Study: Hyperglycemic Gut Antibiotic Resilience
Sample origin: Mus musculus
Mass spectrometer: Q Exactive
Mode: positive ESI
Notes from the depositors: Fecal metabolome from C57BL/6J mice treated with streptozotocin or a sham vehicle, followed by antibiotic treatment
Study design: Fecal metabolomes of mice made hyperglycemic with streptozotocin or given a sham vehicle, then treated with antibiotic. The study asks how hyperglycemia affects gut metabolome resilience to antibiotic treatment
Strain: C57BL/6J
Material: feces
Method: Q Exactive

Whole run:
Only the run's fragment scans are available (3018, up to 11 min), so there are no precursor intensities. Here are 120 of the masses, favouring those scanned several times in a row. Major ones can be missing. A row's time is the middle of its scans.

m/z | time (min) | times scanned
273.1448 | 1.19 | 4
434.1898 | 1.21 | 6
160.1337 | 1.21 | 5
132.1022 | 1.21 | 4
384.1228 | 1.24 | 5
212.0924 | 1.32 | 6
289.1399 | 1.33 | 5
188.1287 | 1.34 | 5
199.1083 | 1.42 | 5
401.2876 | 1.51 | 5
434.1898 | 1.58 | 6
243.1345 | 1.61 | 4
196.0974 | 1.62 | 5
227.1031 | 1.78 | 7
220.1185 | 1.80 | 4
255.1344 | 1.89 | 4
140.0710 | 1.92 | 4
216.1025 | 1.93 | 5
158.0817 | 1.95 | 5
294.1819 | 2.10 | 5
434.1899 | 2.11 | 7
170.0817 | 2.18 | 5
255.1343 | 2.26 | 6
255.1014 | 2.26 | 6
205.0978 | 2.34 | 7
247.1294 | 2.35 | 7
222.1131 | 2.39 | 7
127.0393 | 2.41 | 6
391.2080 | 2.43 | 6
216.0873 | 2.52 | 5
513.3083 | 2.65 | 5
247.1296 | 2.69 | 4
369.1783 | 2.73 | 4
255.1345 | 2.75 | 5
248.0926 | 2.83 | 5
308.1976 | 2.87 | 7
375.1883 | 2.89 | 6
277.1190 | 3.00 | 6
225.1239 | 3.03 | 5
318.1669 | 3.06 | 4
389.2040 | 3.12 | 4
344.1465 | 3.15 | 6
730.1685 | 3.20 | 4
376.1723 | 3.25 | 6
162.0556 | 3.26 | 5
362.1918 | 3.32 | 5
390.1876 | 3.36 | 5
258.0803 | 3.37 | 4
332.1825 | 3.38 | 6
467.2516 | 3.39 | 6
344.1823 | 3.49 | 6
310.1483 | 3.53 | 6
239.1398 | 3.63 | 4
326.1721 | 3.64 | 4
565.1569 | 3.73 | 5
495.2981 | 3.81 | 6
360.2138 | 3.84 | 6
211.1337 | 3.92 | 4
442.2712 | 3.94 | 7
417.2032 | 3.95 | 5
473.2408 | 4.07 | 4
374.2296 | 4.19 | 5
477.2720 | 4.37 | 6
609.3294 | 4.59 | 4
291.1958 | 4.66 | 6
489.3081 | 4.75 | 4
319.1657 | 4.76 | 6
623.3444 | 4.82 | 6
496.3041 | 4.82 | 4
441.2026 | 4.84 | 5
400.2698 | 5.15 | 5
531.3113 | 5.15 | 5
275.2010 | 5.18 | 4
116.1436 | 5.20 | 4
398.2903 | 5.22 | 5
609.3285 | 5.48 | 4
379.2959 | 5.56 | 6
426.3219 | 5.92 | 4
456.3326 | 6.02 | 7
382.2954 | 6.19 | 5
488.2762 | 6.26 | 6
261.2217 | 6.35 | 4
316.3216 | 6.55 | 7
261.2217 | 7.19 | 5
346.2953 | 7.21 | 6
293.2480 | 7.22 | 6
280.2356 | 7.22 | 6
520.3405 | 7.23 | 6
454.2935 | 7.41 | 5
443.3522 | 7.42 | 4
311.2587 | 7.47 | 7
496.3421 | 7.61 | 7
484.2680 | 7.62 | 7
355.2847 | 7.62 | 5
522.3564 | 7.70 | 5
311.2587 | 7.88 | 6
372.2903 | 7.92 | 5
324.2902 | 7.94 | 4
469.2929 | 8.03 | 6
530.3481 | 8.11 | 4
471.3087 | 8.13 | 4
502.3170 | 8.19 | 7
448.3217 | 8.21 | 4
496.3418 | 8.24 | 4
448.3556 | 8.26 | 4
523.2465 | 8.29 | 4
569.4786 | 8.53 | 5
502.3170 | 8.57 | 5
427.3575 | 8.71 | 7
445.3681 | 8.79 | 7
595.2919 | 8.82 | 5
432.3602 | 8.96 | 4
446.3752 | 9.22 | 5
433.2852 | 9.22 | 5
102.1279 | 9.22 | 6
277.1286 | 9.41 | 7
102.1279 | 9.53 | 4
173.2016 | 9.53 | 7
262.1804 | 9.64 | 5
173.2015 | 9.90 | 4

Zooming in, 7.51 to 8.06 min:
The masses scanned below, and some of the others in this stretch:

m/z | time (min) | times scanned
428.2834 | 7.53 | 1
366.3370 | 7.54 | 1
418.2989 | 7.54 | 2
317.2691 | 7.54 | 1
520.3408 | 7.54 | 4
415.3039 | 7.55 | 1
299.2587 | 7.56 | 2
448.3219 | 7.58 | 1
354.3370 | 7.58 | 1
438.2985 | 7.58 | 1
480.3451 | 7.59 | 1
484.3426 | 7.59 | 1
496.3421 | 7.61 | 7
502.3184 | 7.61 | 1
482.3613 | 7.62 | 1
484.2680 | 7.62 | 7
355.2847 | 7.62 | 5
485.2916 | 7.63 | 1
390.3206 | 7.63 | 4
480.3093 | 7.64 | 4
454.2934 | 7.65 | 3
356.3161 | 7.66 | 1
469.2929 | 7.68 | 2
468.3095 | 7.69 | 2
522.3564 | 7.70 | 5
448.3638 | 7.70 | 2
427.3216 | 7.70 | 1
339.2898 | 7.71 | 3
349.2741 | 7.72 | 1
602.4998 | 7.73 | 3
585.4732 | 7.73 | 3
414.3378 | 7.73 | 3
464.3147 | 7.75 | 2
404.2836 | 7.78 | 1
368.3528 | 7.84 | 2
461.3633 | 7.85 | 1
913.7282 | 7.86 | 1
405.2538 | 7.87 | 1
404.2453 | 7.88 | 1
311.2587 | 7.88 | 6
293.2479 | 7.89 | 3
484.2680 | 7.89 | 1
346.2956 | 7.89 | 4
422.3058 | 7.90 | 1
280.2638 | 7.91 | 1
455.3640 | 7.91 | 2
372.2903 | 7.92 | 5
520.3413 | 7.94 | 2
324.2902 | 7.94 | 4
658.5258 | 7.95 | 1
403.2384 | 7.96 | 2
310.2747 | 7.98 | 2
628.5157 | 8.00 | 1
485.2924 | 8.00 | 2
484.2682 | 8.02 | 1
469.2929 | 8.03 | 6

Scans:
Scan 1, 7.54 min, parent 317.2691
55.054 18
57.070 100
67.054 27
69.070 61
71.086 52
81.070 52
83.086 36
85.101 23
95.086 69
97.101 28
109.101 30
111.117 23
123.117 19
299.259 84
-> A weak lead: MG 15:0, C18H36O4, [M+H]+.
Annotated peaks: 299.259: C18H35O3+ (H2O lost) | 123.117: C9H15+ | 111.117: C8H15+ | 109.101: C8H13+ | 97.101: C7H13+ | 95.086: C7H11+ | 85.101: C6H13+ | 83.086: C6H11+ | 81.070: C6H9+ | 71.086: C5H11+ | 69.070: C5H9+ | 67.054: C5H7+ | 57.070: C4H9+ | 55.054: C4H7+

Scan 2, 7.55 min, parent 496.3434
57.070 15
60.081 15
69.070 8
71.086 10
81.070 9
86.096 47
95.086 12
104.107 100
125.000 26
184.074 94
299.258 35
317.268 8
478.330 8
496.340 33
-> Ion formula C24H51NO7P+; adduct and structure open.
Annotated peaks: 496.340: precursor | 478.330: C24H49NO6P+ (H2O lost) | 317.268: C18H37O4+ | 299.258: C18H35O3+ | 184.074: C5H15NO4P+ | 125.000: C2H6O4P+ | 104.107: C5H14NO+ | 95.086: C7H11+ | 86.096: C5H12N+ | 81.070: C6H9+ | 71.086: C5H11+ | 69.070: C5H9+ | 60.081: C3H10N+ | 57.070: C4H9+

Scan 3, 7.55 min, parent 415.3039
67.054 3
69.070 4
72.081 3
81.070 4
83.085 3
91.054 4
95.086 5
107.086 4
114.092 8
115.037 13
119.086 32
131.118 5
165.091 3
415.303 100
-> Tentative formulas, best first: C19H39N6O4+ 0.10. Low-mass fragments fit 165.091 C10H13O2+, 131.118 C6H15N2O+, 119.086 C9H11+, 114.092 C6H12NO+, 107.086 C8H11+, 95.086 C7H11+, 91.054 C7H7+, 81.070 C6H9+, 72.081 C4H10N+, 69.070 C5H9+, 67.054 C5H7+.

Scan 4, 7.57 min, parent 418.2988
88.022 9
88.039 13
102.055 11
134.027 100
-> Tentative formulas, best first: C22H44NO4S+ 0.84. The first would be C22H43NO4S as [M+H]+. Assuming C22H44NO4S+: assigned product ions: 134.027 C4H8NO2S+, 102.055 C4H8NO2+, 88.039 C3H6NO2+, 88.022 C3H6NS+.

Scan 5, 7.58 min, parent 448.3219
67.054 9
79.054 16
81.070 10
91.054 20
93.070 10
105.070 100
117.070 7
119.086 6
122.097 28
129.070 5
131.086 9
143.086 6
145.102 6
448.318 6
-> Ion formula C30H42NO2+; adduct and structure open. Class: Fatty Acyls.
Annotated peaks: 448.318: precursor | 145.102: C11H13+ | 143.086: C11H11+ | 131.086: C10H11+ | 129.070: C10H9+ | 122.097: C8H12N+ | 119.086: C9H11+ | 117.070: C9H9+ | 105.070: C8H9+ | 93.070: C7H9+ | 91.054: C7H7+ | 81.070: C6H9+ | 79.054: C6H7+ | 67.054: C5H7+

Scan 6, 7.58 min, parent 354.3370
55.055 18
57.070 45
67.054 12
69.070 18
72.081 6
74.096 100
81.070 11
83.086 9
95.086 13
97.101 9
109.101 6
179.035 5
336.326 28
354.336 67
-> C22H44NO2+; most likely C22H43NO2 as [M+H]+. No structure assigned.
Annotated peaks: 354.336: precursor | 336.326: C22H42NO+ (H2O lost) | 109.101: C8H13+ | 97.101: C7H13+ | 95.086: C7H11+ | 83.086: C6H11+ | 81.070: C6H9+ | 74.096: C4H12N+ | 72.081: C4H10N+ | 69.070: C5H9+ | 67.054: C5H7+ | 57.070: C4H9+ | 55.055: C4H7+

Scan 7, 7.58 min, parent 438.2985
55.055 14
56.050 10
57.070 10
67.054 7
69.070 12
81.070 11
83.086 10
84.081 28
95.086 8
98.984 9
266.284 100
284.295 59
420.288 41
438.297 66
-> Level 3: C21H44NO6P | [M+H]+ | LPE O-16:1 or isomer.
Annotated peaks: 438.297: precursor | 420.288: C21H43NO5P+ (H2O lost) | 284.295: C18H38NO+ | 266.284: C18H36N+ | 98.984: H4O4P+ | 95.086: C7H11+ | 84.081: C5H10N+ | 83.086: C6H11+ | 81.070: C6H9+

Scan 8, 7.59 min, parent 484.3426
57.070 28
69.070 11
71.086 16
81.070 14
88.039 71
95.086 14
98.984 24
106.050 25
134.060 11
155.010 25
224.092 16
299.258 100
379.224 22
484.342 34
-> Best ion formula, uncertain: C28H47NNaO4+. This ion alone may not settle the call.
Annotated peaks: 484.342: precursor | 299.258: C18H35O3+ | 224.092: C11H14NO4+ | 134.060: C8H8NO+ | 106.050: C3H8NO3+ | 95.086: C7H11+ | 88.039: C3H6NO2+ | 81.070: C6H9+ | 71.086: C5H11+ | 69.070: C5H9+ | 57.070: C4H9+

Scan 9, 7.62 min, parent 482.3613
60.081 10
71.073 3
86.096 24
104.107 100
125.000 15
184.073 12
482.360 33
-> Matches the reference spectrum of LPC O-16:0: C24H52NO6P, ion [M+H]+. The spectrum gives chain length, not branching or attachment site.
Annotated peaks: 482.360: precursor | 184.073: C5H15NO4P+ | 125.000: C2H6O4P+ | 104.107: C5H14NO+ | 86.096: C5H12N+ | 60.081: C3H10N+

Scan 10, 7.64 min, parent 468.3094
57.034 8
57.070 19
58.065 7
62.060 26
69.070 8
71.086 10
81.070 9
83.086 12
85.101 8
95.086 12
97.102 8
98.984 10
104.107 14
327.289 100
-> Ion formula C22H47NO7P+; adduct and structure open. Class: Glycerophospholipids.
Annotated peaks: 327.289: C20H39O3+ | 104.107: C5H14NO+ | 98.984: H4O4P+ | 97.102: C7H13+ | 95.086: C7H11+ | 85.101: C6H13+ | 83.086: C6H11+ | 81.070: C6H9+ | 71.086: C5H11+ | 69.070: C5H9+ | 62.060: C2H8NO+ | 58.065: C3H8N+ | 57.070: C4H9+ | 57.034: C3H5O+

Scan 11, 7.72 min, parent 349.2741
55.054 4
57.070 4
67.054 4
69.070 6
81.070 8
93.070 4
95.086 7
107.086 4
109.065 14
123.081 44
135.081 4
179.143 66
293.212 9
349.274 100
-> Tentatively 12,15-Epoxy-13,14-dimethyleicosa-10,12,14-trienoic acid, CCCCCc1oc(C=CCCCCCCCCC(=O)O)c(C)c1C or a related isomer (C22H36O3, [M+H]+). Class: Fatty Acyls.
Annotated peaks: 349.274: precursor | 293.212: C18H29O3+ (C4H8 lost) | 179.143: C12H19O+ | 135.081: C9H11O+ | 123.081: C8H11O+ | 109.065: C7H9O+ | 107.086: C8H11+ | 95.086: C7H11+ | 93.070: C7H9+ | 81.070: C6H9+ | 69.070: C5H9+ | 67.054: C5H7+ | 57.070: C4H9+ | 55.054: C4H7+

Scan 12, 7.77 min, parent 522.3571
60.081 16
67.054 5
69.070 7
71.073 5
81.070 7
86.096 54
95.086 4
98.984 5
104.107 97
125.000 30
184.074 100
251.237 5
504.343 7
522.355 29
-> lysophosphatidylcholine; LPC 18:1; C26H52NO7P; [M+H]+.
Annotated peaks: 522.355: precursor | 251.237: C17H31O+ | 184.074: C5H15NO4P+ | 125.000: C2H6O4P+ | 104.107: C5H14NO+ | 98.984: H4O4P+ | 95.086: C7H11+ | 86.096: C5H12N+ | 81.070: C6H9+ | 69.070: C5H9+ | 67.054: C5H7+ | 60.081: C3H10N+

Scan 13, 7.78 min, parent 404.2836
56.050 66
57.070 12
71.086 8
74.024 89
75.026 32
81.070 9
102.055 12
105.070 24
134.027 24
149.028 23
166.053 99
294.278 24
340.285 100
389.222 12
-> C21H42NO4S+; most likely C21H41NO4S as [M+H]+. No structure assigned. Class: Carboxylic acids and derivatives.
Structure candidates for C21H41NO4S [M+H]+, most likely first: 2-(hexadecanoylamino)-4-methylsulfinylbutanoic acid, CCCCCCCCCCCCCCCC(=O)NC(CCS(C)=O)C(=O)O (in silico): 0.16 | not listed: 0.84
Annotated peaks: 340.285: C20H38NO3+ (CH4OS lost) | 294.278: C19H36NO+ | 166.053: C5H12NO3S+ | 149.028: C5H9O3S+ | 134.027: C4H8NO2S+ | 105.070: C8H9+ | 102.055: C4H8NO2+ | 81.070: C6H9+ | 74.024: C2H4NO2+ | 71.086: C5H11+ | 57.070: C4H9+ | 56.050: C3H6N+

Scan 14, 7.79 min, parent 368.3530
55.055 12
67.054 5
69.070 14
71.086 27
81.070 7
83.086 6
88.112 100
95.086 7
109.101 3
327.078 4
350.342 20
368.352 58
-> C23H46NO2+; most likely C23H45NO2 as [M+H]+. No structure assigned.
Annotated peaks: 368.352: precursor | 350.342: C23H44NO+ (H2O lost) | 95.086: C7H11+ | 88.112: C5H14N+ | 83.086: C6H11+ | 81.070: C6H9+ | 71.086: C5H11+ | 69.070: C5H9+ | 67.054: C5H7+ | 55.055: C4H7+

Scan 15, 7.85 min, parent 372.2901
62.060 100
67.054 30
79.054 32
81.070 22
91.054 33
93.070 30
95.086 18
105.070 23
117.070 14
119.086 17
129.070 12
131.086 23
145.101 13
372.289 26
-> Level 3: NAE 22:6 | C24H37NO2 | [M+H]+. Double-bond position and branching are not determined.
Annotated peaks: 372.289: precursor | 145.101: C11H13+ | 131.086: C10H11+ | 129.070: C10H9+ | 119.086: C9H11+ | 117.070: C9H9+ | 105.070: C8H9+ | 95.086: C7H11+ | 93.070: C7H9+ | 91.054: C7H7+ | 81.070: C6H9+ | 79.054: C6H7+ | 67.054: C5H7+ | 62.060: C2H8NO+

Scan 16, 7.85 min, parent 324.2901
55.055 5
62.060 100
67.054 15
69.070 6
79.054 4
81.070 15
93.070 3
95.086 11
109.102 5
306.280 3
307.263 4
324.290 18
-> [M+H]+ of NAE 18:2, C20H37NO2.
Annotated peaks: 324.290: precursor | 109.102: C8H13+ | 95.086: C7H11+ | 81.070: C6H9+ | 79.054: C6H7+ | 69.070: C5H9+ | 67.054: C5H7+ | 62.060: C2H8NO+ | 55.055: C4H7+

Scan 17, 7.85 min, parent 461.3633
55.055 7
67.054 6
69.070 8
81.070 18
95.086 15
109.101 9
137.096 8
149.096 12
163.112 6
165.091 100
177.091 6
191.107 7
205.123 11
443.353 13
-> Ion formula C29H49O4+; adduct and structure open. Class: Prenol lipids.
Annotated peaks: 443.353: C29H47O3+ (H2O lost) | 205.123: C13H17O2+ | 191.107: C12H15O2+ | 177.091: C11H13O2+ | 165.091: C10H13O2+ | 163.112: C11H15O+ | 149.096: C10H13O+ | 137.096: C9H13O+ | 109.101: C8H13+ | 95.086: C7H11+ | 81.070: C6H9+ | 69.070: C5H9+ | 67.054: C5H7+ | 55.055: C4H7+

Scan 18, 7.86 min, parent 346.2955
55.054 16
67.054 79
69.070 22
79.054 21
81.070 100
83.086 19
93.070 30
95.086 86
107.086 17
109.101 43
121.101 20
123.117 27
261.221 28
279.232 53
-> C19H40NO4+; most likely C19H36O4 as [M+NH4]+. No structure assigned.
Annotated peaks: 279.232: C18H31O2+ | 261.221: C18H29O+ | 123.117: C9H15+ | 121.101: C9H13+ | 109.101: C8H13+ | 107.086: C8H11+ | 95.086: C7H11+ | 93.070: C7H9+ | 83.086: C6H11+ | 81.070: C6H9+ | 79.054: C6H7+ | 69.070: C5H9+ | 67.054: C5H7+ | 55.054: C4H7+

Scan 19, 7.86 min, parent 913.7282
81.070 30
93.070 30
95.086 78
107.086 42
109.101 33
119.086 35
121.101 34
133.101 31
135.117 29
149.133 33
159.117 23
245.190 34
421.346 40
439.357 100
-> Ion formula C60H97O6+; adduct and structure open. Class: Prenol lipids.
Annotated peaks: 439.357: C30H47O2+ | 421.346: C30H45O+ | 245.190: C17H25O+ | 159.117: C12H15+ | 149.133: C11H17+ | 135.117: C10H15+ | 133.101: C10H13+ | 121.101: C9H13+ | 119.086: C9H11+ | 109.101: C8H13+ | 107.086: C8H11+ | 95.086: C7H11+ | 93.070: C7H9+ | 81.070: C6H9+

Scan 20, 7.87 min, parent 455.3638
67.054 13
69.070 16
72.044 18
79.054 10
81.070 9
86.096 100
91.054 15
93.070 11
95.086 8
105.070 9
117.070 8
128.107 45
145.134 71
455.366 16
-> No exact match. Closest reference: *NCCCCC with * = one 22:6 acyl chain ([M+H]+ 398.3417), shifted by +57.0215 (+C2H3NO). 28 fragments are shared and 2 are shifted. So [M+H]+ of C29H46N2O2. Treat the relationship as a lead only.
Annotated peaks: 455.366: precursor | 145.134: C7H17N2O+ | 128.107: C7H14NO+ | 117.070: C9H9+ | 105.070: C8H9+ | 95.086: C7H11+ | 93.070: C7H9+ | 91.054: C7H7+ | 86.096: C5H12N+ | 81.070: C6H9+ | 79.054: C6H7+ | 69.070: C5H9+ | 67.054: C5H7+

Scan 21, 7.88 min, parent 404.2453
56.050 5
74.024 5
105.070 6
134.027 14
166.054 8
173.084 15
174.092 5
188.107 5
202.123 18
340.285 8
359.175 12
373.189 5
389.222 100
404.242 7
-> Low-mass fragments fit 105.070 C8H9+, 74.024 C2H4NO2+.

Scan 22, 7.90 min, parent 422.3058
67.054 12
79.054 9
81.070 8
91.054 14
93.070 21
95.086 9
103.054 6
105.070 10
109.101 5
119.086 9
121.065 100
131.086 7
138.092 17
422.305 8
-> Ion formula C28H40NO2+; adduct and structure open.
Annotated peaks: 422.305: precursor | 138.092: C8H12NO+ | 131.086: C10H11+ | 121.065: C8H9O+ | 119.086: C9H11+ | 109.101: C8H13+ | 105.070: C8H9+ | 103.054: C8H7+ | 95.086: C7H11+ | 93.070: C7H9+ | 91.054: C7H7+ | 81.070: C6H9+ | 79.054: C6H7+ | 67.054: C5H7+

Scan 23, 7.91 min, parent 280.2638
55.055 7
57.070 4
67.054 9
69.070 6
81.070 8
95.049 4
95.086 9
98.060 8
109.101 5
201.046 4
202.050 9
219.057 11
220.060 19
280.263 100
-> Best ion formula, uncertain: C18H34NO+. This scan alone may not settle the call.
Annotated peaks: 280.263: precursor | 109.101: C8H13+ | 98.060: C5H8NO+ | 95.086: C7H11+ | 95.049: C6H7O+ | 81.070: C6H9+ | 69.070: C5H9+ | 67.054: C5H7+ | 57.070: C4H9+ | 55.055: C4H7+

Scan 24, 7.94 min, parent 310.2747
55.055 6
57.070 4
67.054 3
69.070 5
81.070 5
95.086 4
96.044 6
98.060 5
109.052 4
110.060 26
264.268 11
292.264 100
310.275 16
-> Ion formula C19H36NO2+; adduct and structure open.
Annotated peaks: 310.275: precursor | 292.264: C19H34NO+ (H2O lost) | 264.268: C18H34N+ (CH2O2 lost) | 110.060: C6H8NO+ | 98.060: C5H8NO+ | 96.044: C5H6NO+ | 81.070: C6H9+ | 69.070: C5H9+ | 55.055: C4H7+

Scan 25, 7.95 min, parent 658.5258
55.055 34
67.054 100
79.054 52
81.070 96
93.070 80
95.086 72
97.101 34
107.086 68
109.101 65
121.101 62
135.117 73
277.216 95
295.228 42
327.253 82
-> C37H72NO8+; most likely C37H68O8 as [M+NH4]+. No structure assigned.
Annotated peaks: 327.253: C19H35O4+ | 295.228: C18H31O3+ | 277.216: C18H29O2+ | 135.117: C10H15+ | 121.101: C9H13+ | 109.101: C8H13+ | 107.086: C8H11+ | 97.101: C7H13+ | 95.086: C7H11+ | 93.070: C7H9+ | 81.070: C6H9+ | 79.054: C6H7+ | 67.054: C5H7+ | 55.055: C4H7+

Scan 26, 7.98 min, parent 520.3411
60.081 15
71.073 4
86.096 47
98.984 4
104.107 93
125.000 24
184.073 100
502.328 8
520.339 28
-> lysophosphatidylcholine; LPC 18:2; C26H50NO7P; [M+H]+. Double-bond position and branching are not determined.
Annotated peaks: 520.339: precursor | 502.328: C26H49NO6P+ (H2O lost) | 184.073: C5H15NO4P+ | 125.000: C2H6O4P+ | 104.107: C5H14NO+ | 86.096: C5H12N+ | 60.081: C3H10N+

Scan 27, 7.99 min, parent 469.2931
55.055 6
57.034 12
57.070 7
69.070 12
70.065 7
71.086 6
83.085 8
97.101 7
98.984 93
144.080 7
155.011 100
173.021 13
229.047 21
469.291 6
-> [M+H]+ of LPG O-16:1, C22H45O8P.
Annotated peaks: 469.291: precursor | 229.047: C6H14O7P+ | 173.021: C3H10O6P+ | 155.011: C3H8O5P+ | 98.984: H4O4P+ | 97.101: C7H13+ | 83.085: C6H11+ | 71.086: C5H11+ | 69.070: C5H9+ | 57.070: C4H9+ | 57.034: C3H5O+ | 55.055: C4H7+

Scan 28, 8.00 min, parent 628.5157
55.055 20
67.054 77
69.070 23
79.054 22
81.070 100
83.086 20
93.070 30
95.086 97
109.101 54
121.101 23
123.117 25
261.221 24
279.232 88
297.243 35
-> C36H70NO7+; most likely C36H66O7 as [M+NH4]+. No structure assigned.
Annotated peaks: 297.243: C18H33O3+ | 279.232: C18H31O2+ | 261.221: C18H29O+ | 123.117: C9H15+ | 121.101: C9H13+ | 109.101: C8H13+ | 95.086: C7H11+ | 93.070: C7H9+ | 83.086: C6H11+ | 81.070: C6H9+ | 79.054: C6H7+ | 69.070: C5H9+ | 67.054: C5H7+ | 55.055: C4H7+

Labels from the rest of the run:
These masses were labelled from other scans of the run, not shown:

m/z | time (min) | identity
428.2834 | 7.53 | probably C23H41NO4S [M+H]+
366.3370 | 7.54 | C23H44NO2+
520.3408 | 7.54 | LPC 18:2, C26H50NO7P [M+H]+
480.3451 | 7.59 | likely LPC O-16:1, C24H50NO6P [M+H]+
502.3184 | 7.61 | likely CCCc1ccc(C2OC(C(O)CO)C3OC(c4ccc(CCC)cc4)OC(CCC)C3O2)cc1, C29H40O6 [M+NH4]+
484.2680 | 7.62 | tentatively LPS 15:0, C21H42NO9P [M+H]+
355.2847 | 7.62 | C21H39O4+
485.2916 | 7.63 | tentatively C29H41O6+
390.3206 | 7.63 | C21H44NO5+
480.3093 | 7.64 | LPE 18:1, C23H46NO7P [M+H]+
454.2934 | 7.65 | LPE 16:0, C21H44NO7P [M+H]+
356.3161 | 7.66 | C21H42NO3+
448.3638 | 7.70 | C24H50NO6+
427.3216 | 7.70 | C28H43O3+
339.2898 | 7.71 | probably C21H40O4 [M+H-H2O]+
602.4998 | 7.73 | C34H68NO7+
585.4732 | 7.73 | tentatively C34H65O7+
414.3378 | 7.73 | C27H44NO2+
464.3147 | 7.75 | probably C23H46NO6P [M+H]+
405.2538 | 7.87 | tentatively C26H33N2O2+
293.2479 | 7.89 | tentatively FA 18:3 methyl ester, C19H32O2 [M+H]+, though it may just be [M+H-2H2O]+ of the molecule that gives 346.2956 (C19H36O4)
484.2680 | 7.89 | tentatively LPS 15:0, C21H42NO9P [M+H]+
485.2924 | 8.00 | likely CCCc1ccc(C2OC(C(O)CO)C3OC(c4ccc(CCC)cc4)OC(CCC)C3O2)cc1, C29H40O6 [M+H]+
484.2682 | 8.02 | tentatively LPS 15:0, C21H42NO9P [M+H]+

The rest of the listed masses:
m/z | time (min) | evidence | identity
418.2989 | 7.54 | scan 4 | no label
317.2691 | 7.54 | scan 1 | tentatively MG 15:0, C18H36O4 [M+H]+
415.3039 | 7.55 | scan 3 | no label
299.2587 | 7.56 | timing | probably [M+H-H2O]+ of the molecule that gives 317.2691 (tentatively MG 15:0)
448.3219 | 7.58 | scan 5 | C30H42NO2+
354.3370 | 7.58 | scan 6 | probably C22H43NO2 [M+H]+
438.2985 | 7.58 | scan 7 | tentatively LPE O-16:1 or an isomer, C21H44NO6P [M+H]+
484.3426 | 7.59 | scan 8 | tentatively C28H47NNaO4+
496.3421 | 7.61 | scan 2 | C24H51NO7P+
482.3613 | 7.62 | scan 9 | putatively LPC O-16:0, C24H52NO6P [M+H]+
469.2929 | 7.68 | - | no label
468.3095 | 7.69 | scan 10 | C22H47NO7P+
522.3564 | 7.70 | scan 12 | LPC 18:1, C26H52NO7P [M+H]+
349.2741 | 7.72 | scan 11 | tentatively 12,15-Epoxy-13,14-dimethyleicosa-10,12,14-trienoic acid or an isomer, C22H36O3 [M+H]+
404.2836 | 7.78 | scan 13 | probably C21H41NO4S [M+H]+
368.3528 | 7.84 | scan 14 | probably C23H45NO2 [M+H]+
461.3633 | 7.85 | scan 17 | C29H49O4+
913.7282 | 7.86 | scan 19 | C60H97O6+
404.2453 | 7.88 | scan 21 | no label
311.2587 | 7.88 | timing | probably [M+H-H2O]+ of the molecule that gives 346.2956 (C19H36O4)
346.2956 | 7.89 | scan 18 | probably C19H36O4 [M+NH4]+
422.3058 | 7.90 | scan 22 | C28H40NO2+
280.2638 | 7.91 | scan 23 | tentatively C18H34NO+
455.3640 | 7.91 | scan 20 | probably C29H46N2O2 [M+H]+
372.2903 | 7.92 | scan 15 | NAE 22:6, C24H37NO2 [M+H]+
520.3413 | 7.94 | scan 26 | LPC 18:2, C26H50NO7P [M+H]+
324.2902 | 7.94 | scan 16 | NAE 18:2, C20H37NO2 [M+H]+
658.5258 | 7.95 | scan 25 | probably C37H68O8 [M+NH4]+
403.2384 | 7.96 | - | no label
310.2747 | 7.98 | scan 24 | C19H36NO2+
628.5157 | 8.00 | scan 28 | probably C36H66O7 [M+NH4]+
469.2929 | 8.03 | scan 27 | LPG O-16:1, C22H45O8P [M+H]+

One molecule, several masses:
- At 7.54 min, 2 masses probably come from one molecule, tentatively MG 15:0 (C18H36O4): 317.2691 [M+H]+ and 299.2587 [M+H-H2O]+.
- At 7.89 min, 2 masses probably come from one molecule, C19H36O4: 346.2956 [M+NH4]+ and 311.2587 [M+H-H2O]+.